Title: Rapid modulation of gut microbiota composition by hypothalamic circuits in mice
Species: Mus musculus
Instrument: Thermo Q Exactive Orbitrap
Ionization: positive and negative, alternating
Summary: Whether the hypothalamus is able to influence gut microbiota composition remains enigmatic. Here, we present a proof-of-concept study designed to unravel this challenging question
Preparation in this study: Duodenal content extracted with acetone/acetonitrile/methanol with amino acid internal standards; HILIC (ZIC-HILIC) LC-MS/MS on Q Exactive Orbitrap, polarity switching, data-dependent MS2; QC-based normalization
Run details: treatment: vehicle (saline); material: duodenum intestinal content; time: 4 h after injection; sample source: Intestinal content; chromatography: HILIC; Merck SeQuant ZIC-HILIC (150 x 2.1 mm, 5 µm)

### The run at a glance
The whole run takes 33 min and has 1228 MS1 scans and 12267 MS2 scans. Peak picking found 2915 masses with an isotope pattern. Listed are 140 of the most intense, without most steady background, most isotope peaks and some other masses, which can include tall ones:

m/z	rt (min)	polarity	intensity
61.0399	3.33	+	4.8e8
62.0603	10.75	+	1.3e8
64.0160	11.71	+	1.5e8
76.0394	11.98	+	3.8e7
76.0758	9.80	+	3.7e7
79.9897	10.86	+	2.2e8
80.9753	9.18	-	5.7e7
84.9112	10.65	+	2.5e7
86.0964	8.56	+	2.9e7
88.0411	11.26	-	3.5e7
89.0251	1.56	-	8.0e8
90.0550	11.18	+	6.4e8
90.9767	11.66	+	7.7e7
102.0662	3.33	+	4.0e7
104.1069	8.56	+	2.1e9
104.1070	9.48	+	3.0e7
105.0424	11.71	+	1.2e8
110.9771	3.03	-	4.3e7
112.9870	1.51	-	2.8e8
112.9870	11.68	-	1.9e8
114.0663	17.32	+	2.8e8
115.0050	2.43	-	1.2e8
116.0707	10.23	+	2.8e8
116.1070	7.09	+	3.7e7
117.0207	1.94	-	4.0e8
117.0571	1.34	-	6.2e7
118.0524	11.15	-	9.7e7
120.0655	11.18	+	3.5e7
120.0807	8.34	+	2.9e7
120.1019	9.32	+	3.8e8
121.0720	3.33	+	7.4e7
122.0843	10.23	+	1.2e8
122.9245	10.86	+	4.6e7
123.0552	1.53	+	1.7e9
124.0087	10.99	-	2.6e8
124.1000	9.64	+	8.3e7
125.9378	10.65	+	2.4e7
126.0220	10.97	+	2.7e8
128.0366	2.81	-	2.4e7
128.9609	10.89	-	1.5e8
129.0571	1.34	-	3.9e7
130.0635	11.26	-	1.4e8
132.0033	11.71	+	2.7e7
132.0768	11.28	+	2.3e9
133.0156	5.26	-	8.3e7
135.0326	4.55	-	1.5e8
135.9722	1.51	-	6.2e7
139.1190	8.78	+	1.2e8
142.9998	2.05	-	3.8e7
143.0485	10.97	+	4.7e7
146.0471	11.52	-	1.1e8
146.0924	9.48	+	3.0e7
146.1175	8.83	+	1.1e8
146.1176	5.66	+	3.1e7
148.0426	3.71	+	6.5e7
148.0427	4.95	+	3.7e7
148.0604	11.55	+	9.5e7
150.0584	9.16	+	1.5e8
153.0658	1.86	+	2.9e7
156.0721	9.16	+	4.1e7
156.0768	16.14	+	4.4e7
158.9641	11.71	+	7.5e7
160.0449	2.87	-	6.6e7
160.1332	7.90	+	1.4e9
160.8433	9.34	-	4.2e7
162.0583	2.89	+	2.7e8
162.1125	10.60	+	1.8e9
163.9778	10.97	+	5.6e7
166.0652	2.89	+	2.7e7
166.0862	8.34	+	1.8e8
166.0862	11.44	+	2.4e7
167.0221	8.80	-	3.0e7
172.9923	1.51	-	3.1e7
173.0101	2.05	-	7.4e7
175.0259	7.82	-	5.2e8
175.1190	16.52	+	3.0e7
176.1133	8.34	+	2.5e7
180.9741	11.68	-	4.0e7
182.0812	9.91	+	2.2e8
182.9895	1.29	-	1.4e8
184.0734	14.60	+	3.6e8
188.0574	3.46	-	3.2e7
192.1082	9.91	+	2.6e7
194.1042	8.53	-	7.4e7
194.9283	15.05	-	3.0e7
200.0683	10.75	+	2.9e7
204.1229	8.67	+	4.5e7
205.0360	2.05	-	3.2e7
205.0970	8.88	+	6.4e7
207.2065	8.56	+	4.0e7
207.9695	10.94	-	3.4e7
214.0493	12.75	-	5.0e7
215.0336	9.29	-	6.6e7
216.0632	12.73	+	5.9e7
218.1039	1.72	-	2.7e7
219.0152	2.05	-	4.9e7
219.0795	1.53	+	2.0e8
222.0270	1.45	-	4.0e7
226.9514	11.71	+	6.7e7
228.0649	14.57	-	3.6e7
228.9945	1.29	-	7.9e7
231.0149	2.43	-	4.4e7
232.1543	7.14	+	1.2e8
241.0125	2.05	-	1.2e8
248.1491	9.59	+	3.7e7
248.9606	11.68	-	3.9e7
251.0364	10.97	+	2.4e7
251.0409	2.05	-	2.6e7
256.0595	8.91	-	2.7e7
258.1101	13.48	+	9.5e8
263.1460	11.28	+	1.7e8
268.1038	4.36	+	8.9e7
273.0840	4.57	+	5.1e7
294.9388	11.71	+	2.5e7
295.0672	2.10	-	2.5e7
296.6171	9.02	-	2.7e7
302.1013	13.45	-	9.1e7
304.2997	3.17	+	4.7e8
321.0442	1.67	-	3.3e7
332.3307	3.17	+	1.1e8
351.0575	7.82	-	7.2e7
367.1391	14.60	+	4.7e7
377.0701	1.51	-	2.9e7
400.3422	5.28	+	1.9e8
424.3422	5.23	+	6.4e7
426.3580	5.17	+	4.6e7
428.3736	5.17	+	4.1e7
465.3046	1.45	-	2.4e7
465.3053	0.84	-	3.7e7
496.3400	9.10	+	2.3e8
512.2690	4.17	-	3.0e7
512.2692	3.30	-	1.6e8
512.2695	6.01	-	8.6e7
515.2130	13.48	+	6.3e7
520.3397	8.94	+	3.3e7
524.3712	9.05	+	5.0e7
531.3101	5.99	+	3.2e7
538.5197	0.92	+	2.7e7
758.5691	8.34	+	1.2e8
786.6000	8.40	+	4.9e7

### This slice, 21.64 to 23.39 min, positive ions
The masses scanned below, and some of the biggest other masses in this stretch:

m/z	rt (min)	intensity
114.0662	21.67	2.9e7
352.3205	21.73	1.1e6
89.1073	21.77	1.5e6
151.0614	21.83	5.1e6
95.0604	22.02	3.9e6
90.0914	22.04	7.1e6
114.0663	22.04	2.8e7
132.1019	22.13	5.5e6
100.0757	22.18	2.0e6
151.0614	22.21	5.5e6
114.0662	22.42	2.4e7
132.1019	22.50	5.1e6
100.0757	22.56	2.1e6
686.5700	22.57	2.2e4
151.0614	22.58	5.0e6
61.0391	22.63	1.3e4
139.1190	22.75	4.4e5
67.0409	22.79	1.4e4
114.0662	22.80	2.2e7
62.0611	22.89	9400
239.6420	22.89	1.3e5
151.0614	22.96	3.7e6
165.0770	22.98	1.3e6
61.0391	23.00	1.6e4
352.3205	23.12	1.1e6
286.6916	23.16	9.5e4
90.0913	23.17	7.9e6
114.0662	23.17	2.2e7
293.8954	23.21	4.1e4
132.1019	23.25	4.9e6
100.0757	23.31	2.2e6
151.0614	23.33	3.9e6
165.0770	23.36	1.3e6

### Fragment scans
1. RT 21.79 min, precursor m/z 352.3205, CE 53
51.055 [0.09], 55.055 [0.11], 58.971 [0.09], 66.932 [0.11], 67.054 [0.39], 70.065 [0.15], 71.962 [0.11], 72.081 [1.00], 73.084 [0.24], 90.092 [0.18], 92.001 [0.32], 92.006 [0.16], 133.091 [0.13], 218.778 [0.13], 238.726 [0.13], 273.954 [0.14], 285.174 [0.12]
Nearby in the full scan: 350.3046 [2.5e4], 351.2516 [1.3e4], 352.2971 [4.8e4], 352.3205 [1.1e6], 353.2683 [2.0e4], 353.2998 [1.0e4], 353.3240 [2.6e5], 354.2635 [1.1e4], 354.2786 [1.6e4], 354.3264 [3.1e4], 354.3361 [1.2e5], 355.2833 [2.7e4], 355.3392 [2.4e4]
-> Likely formula C22H41NO2 ([M+H]+, ion C22H42NO2+). Estimated probability 0.88. Likely class: Fatty Acyls. This scan alone may not settle the call.
Peak formulas, by exact mass: 55.055 C4H7+ | 67.054 C5H7+ | 70.065 C4H8N+ | 72.081 C4H10N+ | 90.092 C4H12NO+
Structure candidates for C22H41NO2 [M+H]+, most likely first: 0.23 2-(dimethylamino)ethyl (9Z,12Z)-octadeca-9,12-dienoate, CCCCCC=CCC=CCCCCCCCC(=O)OCCN(C)C | 0.77 none of these

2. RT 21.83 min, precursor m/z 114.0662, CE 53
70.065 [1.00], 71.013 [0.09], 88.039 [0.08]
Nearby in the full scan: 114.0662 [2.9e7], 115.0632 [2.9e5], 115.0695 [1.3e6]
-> Likely formula C4H7N3O ([M+H]+, ion C4H8N3O+).

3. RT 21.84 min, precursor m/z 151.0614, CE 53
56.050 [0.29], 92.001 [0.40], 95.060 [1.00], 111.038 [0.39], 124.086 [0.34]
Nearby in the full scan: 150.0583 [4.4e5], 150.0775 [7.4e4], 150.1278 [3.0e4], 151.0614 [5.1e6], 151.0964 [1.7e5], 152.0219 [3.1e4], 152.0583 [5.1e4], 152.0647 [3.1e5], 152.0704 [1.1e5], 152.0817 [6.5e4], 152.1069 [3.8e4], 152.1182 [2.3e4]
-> Best ion formula, uncertain: C5H12NO2S+. What was isolated is the M+1 isotope of that ion.

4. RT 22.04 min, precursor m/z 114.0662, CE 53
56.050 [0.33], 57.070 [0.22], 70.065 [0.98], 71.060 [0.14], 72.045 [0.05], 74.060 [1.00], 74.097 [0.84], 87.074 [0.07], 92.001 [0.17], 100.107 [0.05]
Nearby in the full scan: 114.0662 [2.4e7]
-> The ion is C4H8N3O+. This scan alone may not settle the call.

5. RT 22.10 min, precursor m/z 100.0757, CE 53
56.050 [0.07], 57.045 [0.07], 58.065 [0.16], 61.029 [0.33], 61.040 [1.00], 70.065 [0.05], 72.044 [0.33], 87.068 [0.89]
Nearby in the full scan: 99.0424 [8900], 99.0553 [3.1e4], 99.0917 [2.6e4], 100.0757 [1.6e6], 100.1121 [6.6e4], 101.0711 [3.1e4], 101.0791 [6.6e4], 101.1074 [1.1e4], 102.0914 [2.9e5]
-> The ion is C5H10NO+. Estimated probability 0.90.
Peak formulas, by exact mass: 56.050 C3H6N+ | 58.065 C3H8N+ | 70.065 C4H8N+ | 72.044 C3H6NO+

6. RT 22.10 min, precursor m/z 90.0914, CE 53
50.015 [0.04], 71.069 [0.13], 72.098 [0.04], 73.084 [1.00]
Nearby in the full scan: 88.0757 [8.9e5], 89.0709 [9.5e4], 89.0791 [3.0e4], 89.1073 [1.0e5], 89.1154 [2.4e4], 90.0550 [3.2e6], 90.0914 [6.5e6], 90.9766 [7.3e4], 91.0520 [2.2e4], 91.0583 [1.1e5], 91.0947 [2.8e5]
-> The ion is C4H12NO+. Much of the strong signal is not assigned to this ion.

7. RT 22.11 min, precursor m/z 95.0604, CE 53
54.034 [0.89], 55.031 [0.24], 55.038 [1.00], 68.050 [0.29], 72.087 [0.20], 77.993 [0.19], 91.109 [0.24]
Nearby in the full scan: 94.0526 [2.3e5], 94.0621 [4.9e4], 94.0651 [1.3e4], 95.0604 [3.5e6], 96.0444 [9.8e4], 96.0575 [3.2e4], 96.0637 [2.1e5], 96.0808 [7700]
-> The ion is C5H7N2+. Much of the strong signal is not assigned to this ion.

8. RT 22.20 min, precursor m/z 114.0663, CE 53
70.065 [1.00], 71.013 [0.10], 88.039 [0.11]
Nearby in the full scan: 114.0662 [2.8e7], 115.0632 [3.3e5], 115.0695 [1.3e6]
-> Likely formula C4H7N3O ([M+H]+, ion C4H8N3O+).

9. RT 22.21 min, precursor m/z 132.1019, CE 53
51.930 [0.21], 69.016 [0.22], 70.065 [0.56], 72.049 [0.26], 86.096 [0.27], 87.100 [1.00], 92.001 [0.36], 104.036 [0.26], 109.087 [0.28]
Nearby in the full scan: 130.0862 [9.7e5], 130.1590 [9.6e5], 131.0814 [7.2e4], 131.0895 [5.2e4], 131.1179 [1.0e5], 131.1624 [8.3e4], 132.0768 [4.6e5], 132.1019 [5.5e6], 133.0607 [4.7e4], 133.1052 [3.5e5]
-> Likely formula C6H13NO2 ([M+H]+, ion C6H14NO2+). Much of the strong signal is not assigned to this ion.

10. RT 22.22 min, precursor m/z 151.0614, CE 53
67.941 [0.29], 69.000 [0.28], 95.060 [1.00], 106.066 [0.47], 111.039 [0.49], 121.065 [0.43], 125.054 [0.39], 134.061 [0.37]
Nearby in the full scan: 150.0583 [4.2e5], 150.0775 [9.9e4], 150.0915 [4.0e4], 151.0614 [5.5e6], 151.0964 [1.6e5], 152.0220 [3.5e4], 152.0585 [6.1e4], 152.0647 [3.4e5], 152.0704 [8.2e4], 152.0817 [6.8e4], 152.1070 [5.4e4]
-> Best ion formula, uncertain: C6H7N4O+. This scan alone may not settle the call. Much of the strong signal is not assigned to this ion.

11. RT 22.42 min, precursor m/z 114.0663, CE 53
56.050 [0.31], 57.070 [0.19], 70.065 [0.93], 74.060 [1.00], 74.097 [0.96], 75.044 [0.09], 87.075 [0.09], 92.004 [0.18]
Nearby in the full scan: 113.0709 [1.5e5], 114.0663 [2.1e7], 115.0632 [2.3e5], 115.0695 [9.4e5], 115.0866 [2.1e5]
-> The ion is C4H8N3O+. This scan alone may not settle the call.

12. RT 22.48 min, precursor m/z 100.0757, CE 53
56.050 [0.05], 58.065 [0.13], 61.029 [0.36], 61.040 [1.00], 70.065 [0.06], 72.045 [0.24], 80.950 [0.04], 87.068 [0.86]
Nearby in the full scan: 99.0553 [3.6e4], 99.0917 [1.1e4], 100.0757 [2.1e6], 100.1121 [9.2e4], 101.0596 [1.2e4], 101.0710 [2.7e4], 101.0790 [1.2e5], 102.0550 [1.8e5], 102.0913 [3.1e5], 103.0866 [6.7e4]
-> The ion is C5H10NO+. Much of the strong signal is not assigned to this ion.

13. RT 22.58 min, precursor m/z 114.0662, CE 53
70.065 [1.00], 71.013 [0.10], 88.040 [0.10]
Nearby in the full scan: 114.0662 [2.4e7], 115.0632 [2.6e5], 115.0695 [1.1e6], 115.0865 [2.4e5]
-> Likely formula C4H7N3O ([M+H]+, ion C4H8N3O+).

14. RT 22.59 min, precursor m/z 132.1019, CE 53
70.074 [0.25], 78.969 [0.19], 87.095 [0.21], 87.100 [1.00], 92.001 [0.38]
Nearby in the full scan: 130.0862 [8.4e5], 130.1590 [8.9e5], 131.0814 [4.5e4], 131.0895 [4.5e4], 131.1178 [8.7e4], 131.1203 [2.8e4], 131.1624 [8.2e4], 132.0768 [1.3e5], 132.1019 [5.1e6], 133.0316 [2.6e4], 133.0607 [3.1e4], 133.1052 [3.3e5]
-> The ion is C6H14NO2+. Much of the strong signal is not assigned to this ion.

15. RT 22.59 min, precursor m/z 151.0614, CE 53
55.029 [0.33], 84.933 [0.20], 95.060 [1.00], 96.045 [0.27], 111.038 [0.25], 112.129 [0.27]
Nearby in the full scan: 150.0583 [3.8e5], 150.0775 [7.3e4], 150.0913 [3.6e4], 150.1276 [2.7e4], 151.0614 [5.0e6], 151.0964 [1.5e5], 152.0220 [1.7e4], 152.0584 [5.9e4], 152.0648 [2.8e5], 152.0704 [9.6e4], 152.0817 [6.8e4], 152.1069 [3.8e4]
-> Best ion formula, uncertain: C6H7N4O+. Estimated probability 0.77.
Peak formulas, by exact mass: 55.029 C2H3N2+ | 95.060 C5H7N2+ | 96.045 C5H6NO+
Structure candidates for C6H6N4O [M+H]+, most likely first: 0.17 5-methyl-[1,2,3,4]tetrazolo[1,5-a]pyridin-7-ol, Cc1cc(O)cc2nnnn12 | 0.04 1-Methylhypoxanthine, Cn1cnc2ncnc-2c1O | 0.79 none of these

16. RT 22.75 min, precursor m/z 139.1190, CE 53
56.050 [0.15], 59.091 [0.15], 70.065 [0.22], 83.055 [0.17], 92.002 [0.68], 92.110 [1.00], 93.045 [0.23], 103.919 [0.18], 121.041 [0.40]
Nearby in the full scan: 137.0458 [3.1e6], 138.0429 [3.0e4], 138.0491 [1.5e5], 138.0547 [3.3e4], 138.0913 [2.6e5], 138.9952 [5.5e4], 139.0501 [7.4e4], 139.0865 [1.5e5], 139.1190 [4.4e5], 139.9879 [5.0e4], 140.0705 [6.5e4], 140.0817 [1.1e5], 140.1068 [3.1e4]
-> No formula scored well. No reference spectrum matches.

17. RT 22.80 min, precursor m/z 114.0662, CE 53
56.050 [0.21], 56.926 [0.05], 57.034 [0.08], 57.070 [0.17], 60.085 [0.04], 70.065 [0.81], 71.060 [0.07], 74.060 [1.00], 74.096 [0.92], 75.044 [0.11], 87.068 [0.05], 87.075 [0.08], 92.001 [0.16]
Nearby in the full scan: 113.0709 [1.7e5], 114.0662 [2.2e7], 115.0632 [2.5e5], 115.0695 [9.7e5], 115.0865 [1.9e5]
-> The ion is C4H8N3O+. This scan alone may not settle the call.

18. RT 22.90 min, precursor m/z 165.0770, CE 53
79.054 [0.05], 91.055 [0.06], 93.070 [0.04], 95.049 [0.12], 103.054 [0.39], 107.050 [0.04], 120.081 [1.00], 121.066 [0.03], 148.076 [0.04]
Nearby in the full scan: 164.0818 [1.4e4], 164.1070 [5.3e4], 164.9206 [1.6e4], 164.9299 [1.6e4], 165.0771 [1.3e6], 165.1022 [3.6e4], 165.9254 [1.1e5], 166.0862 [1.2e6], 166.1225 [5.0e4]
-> The ion is C7H9N4O+. This scan alone may not settle the call. Much of the strong signal is not assigned to this ion.

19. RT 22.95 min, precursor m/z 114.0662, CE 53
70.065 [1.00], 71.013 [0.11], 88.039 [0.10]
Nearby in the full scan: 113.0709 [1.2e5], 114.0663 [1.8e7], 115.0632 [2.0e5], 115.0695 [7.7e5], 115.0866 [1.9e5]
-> Likely formula C4H7N3O ([M+H]+, ion C4H8N3O+).

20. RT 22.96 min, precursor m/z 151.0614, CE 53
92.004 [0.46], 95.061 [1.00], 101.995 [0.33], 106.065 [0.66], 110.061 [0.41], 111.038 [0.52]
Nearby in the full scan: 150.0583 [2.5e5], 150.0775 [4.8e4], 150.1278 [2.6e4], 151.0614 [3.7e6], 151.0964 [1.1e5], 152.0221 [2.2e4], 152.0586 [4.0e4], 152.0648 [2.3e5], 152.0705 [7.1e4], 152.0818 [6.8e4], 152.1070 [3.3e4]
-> The ion is C6H7N4O+. This scan alone may not settle the call. Much of the strong signal is not assigned to this ion.

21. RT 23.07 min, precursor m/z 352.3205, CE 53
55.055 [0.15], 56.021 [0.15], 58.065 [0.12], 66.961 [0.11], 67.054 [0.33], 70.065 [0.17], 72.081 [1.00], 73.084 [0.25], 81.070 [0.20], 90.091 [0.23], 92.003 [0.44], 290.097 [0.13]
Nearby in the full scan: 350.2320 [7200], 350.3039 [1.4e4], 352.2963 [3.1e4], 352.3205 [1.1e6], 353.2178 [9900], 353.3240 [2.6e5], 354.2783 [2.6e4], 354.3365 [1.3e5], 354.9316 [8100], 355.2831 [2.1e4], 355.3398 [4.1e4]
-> [M+H]+ of C22H41NO2; a weak lead is 2-(dimethylamino)ethyl (9Z,12Z)-octadeca-9,12-dienoate, CCCCCC=CCC=CCCCCCCCC(=O)OCCN(C)C or something close to it. Estimated probability 0.50.
Peak formulas, by exact mass: 55.055 C4H7+ | 58.065 C3H8N+ | 67.054 C5H7+ | 70.065 C4H8N+ | 72.081 C4H10N+ | 81.070 C6H9+ | 90.091 C4H12NO+
Structure candidates for C22H41NO2 [M+H]+, most likely first: 0.30 2-(dimethylamino)ethyl (9Z,12Z)-octadeca-9,12-dienoate, CCCCCC=CCC=CCCCCCCCC(=O)OCCN(C)C | 0.03 CCCCCC=CCC=CCCCCCCCC(=O)OC(C)N(C)C (in silico) | 0.67 none of these

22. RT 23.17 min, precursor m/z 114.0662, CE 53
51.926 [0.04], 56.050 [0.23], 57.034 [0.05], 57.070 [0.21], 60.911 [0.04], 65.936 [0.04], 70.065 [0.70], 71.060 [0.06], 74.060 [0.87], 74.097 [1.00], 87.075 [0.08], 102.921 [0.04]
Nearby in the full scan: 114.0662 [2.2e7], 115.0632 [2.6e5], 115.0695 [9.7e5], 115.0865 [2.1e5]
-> The ion is C4H8N3O+. This scan alone may not settle the call.

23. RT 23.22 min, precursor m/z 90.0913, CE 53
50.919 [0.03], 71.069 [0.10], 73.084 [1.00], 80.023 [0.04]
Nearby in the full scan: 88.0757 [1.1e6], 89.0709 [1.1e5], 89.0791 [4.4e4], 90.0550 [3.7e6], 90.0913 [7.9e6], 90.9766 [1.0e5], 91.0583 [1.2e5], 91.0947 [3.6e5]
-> Best ion formula, uncertain: C4H12NO+. Much of the strong signal is not assigned to this ion.

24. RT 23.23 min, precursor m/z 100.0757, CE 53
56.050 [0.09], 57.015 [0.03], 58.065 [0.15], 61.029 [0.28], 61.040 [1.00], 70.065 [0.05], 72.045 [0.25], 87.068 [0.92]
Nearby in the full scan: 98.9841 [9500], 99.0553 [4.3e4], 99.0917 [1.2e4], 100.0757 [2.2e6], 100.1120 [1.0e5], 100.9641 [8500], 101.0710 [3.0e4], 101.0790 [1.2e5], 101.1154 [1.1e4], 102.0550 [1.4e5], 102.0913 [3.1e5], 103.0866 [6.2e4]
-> The ion is C5H10NO+. Estimated probability 0.90.
Peak formulas, by exact mass: 56.050 C3H6N+ | 58.065 C3H8N+ | 70.065 C4H8N+ | 72.045 C3H6NO+

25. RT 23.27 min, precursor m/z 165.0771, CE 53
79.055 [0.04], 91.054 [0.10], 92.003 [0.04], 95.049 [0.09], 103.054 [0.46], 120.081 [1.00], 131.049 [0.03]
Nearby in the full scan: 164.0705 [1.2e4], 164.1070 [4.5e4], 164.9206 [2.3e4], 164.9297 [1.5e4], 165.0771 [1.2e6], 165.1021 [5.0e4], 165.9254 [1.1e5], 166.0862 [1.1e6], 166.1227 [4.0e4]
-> The ion is C7H9N4O+. This scan alone may not settle the call. Much of the strong signal is not assigned to this ion.

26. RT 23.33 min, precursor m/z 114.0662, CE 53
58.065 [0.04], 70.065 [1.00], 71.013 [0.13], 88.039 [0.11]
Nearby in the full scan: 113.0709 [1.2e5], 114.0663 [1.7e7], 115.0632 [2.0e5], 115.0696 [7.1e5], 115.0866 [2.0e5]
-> Likely formula C4H7N3O ([M+H]+, ion C4H8N3O+).

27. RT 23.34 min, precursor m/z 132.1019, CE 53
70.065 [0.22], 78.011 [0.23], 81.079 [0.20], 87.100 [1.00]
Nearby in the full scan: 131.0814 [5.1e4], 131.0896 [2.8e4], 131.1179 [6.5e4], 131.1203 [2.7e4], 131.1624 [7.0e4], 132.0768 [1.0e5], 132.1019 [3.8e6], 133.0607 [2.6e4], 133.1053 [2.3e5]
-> Likely formula C6H13NO2 ([M+H]+, ion C6H14NO2+). Much of the strong signal is not assigned to this ion.

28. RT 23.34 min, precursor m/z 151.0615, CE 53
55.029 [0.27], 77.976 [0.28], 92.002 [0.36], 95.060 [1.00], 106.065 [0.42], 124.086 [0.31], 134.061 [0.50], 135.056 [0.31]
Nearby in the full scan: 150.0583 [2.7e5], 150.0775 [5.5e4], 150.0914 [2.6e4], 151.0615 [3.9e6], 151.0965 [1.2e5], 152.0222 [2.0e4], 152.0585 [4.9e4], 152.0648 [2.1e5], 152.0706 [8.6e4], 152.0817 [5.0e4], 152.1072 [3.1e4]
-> The ion is C6H7N4O+. This scan alone may not settle the call. Much of the strong signal is not assigned to this ion.

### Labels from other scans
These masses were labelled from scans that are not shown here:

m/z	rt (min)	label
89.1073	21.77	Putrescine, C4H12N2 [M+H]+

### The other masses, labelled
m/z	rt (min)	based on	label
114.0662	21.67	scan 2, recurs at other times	probably C4H7N3O [M+H]+ (perhaps background, or a peak's tail)
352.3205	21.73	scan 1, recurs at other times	probably C22H41NO2 [M+H]+ (perhaps background, or a peak's tail)
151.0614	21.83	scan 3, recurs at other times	perhaps an isotope peak of C5H12NO2S+ (perhaps background, or a peak's tail)
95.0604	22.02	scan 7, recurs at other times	probably C5H7N2+ (the spectrum may be mixed) (perhaps background, or a peak's tail)
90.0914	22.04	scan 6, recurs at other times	probably C4H12NO+ (the spectrum may be mixed) (perhaps background, or a peak's tail)
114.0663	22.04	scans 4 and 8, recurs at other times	probably C4H7N3O [M+H]+ (perhaps background, or a peak's tail)
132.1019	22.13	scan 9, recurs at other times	probably C6H13NO2 [M+H]+ (the spectrum may be mixed) (perhaps background, or a peak's tail)
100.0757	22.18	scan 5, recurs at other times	C5H10NO+ (perhaps background, or a peak's tail)
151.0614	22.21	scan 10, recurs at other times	tentatively C6H7N4O+ (the spectrum may be mixed) (perhaps background, or a peak's tail)
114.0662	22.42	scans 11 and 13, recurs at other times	probably C4H7N3O [M+H]+ (perhaps background, or a peak's tail)
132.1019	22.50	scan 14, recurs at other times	probably C6H14NO2+ (the spectrum may be mixed) (perhaps background, or a peak's tail)
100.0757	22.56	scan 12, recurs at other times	probably C5H10NO+ (the spectrum may be mixed) (perhaps background, or a peak's tail)
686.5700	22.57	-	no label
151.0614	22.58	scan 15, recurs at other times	tentatively C6H7N4O+ (perhaps background, or a peak's tail)
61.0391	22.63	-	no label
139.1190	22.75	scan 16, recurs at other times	no label (perhaps background, or a peak's tail)
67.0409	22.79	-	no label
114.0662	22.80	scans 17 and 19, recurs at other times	probably C4H7N3O [M+H]+ (perhaps background, or a peak's tail)
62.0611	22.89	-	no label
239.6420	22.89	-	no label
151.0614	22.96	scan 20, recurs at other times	probably C6H7N4O+ (the spectrum may be mixed) (perhaps background, or a peak's tail)
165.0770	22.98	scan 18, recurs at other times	probably C7H9N4O+ (the spectrum may be mixed) (perhaps background, or a peak's tail)
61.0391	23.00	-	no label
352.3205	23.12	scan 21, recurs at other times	tentatively 2-(dimethylamino)ethyl (9Z,12Z)-octadeca-9,12-dienoate or an isomer, C22H41NO2 [M+H]+ (perhaps background, or a peak's tail)
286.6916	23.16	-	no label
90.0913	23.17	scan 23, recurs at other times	tentatively C4H12NO+ (the spectrum may be mixed) (perhaps background, or a peak's tail)
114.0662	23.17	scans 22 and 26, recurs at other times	probably C4H7N3O [M+H]+ (perhaps background, or a peak's tail)
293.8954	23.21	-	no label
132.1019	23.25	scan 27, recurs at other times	probably C6H13NO2 [M+H]+ (the spectrum may be mixed) (perhaps background, or a peak's tail)
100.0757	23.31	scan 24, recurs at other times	C5H10NO+ (perhaps background, or a peak's tail)
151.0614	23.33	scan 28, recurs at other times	probably C6H7N4O+ (the spectrum may be mixed) (perhaps background, or a peak's tail)
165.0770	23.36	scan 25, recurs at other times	probably C7H9N4O+ (the spectrum may be mixed) (perhaps background, or a peak's tail)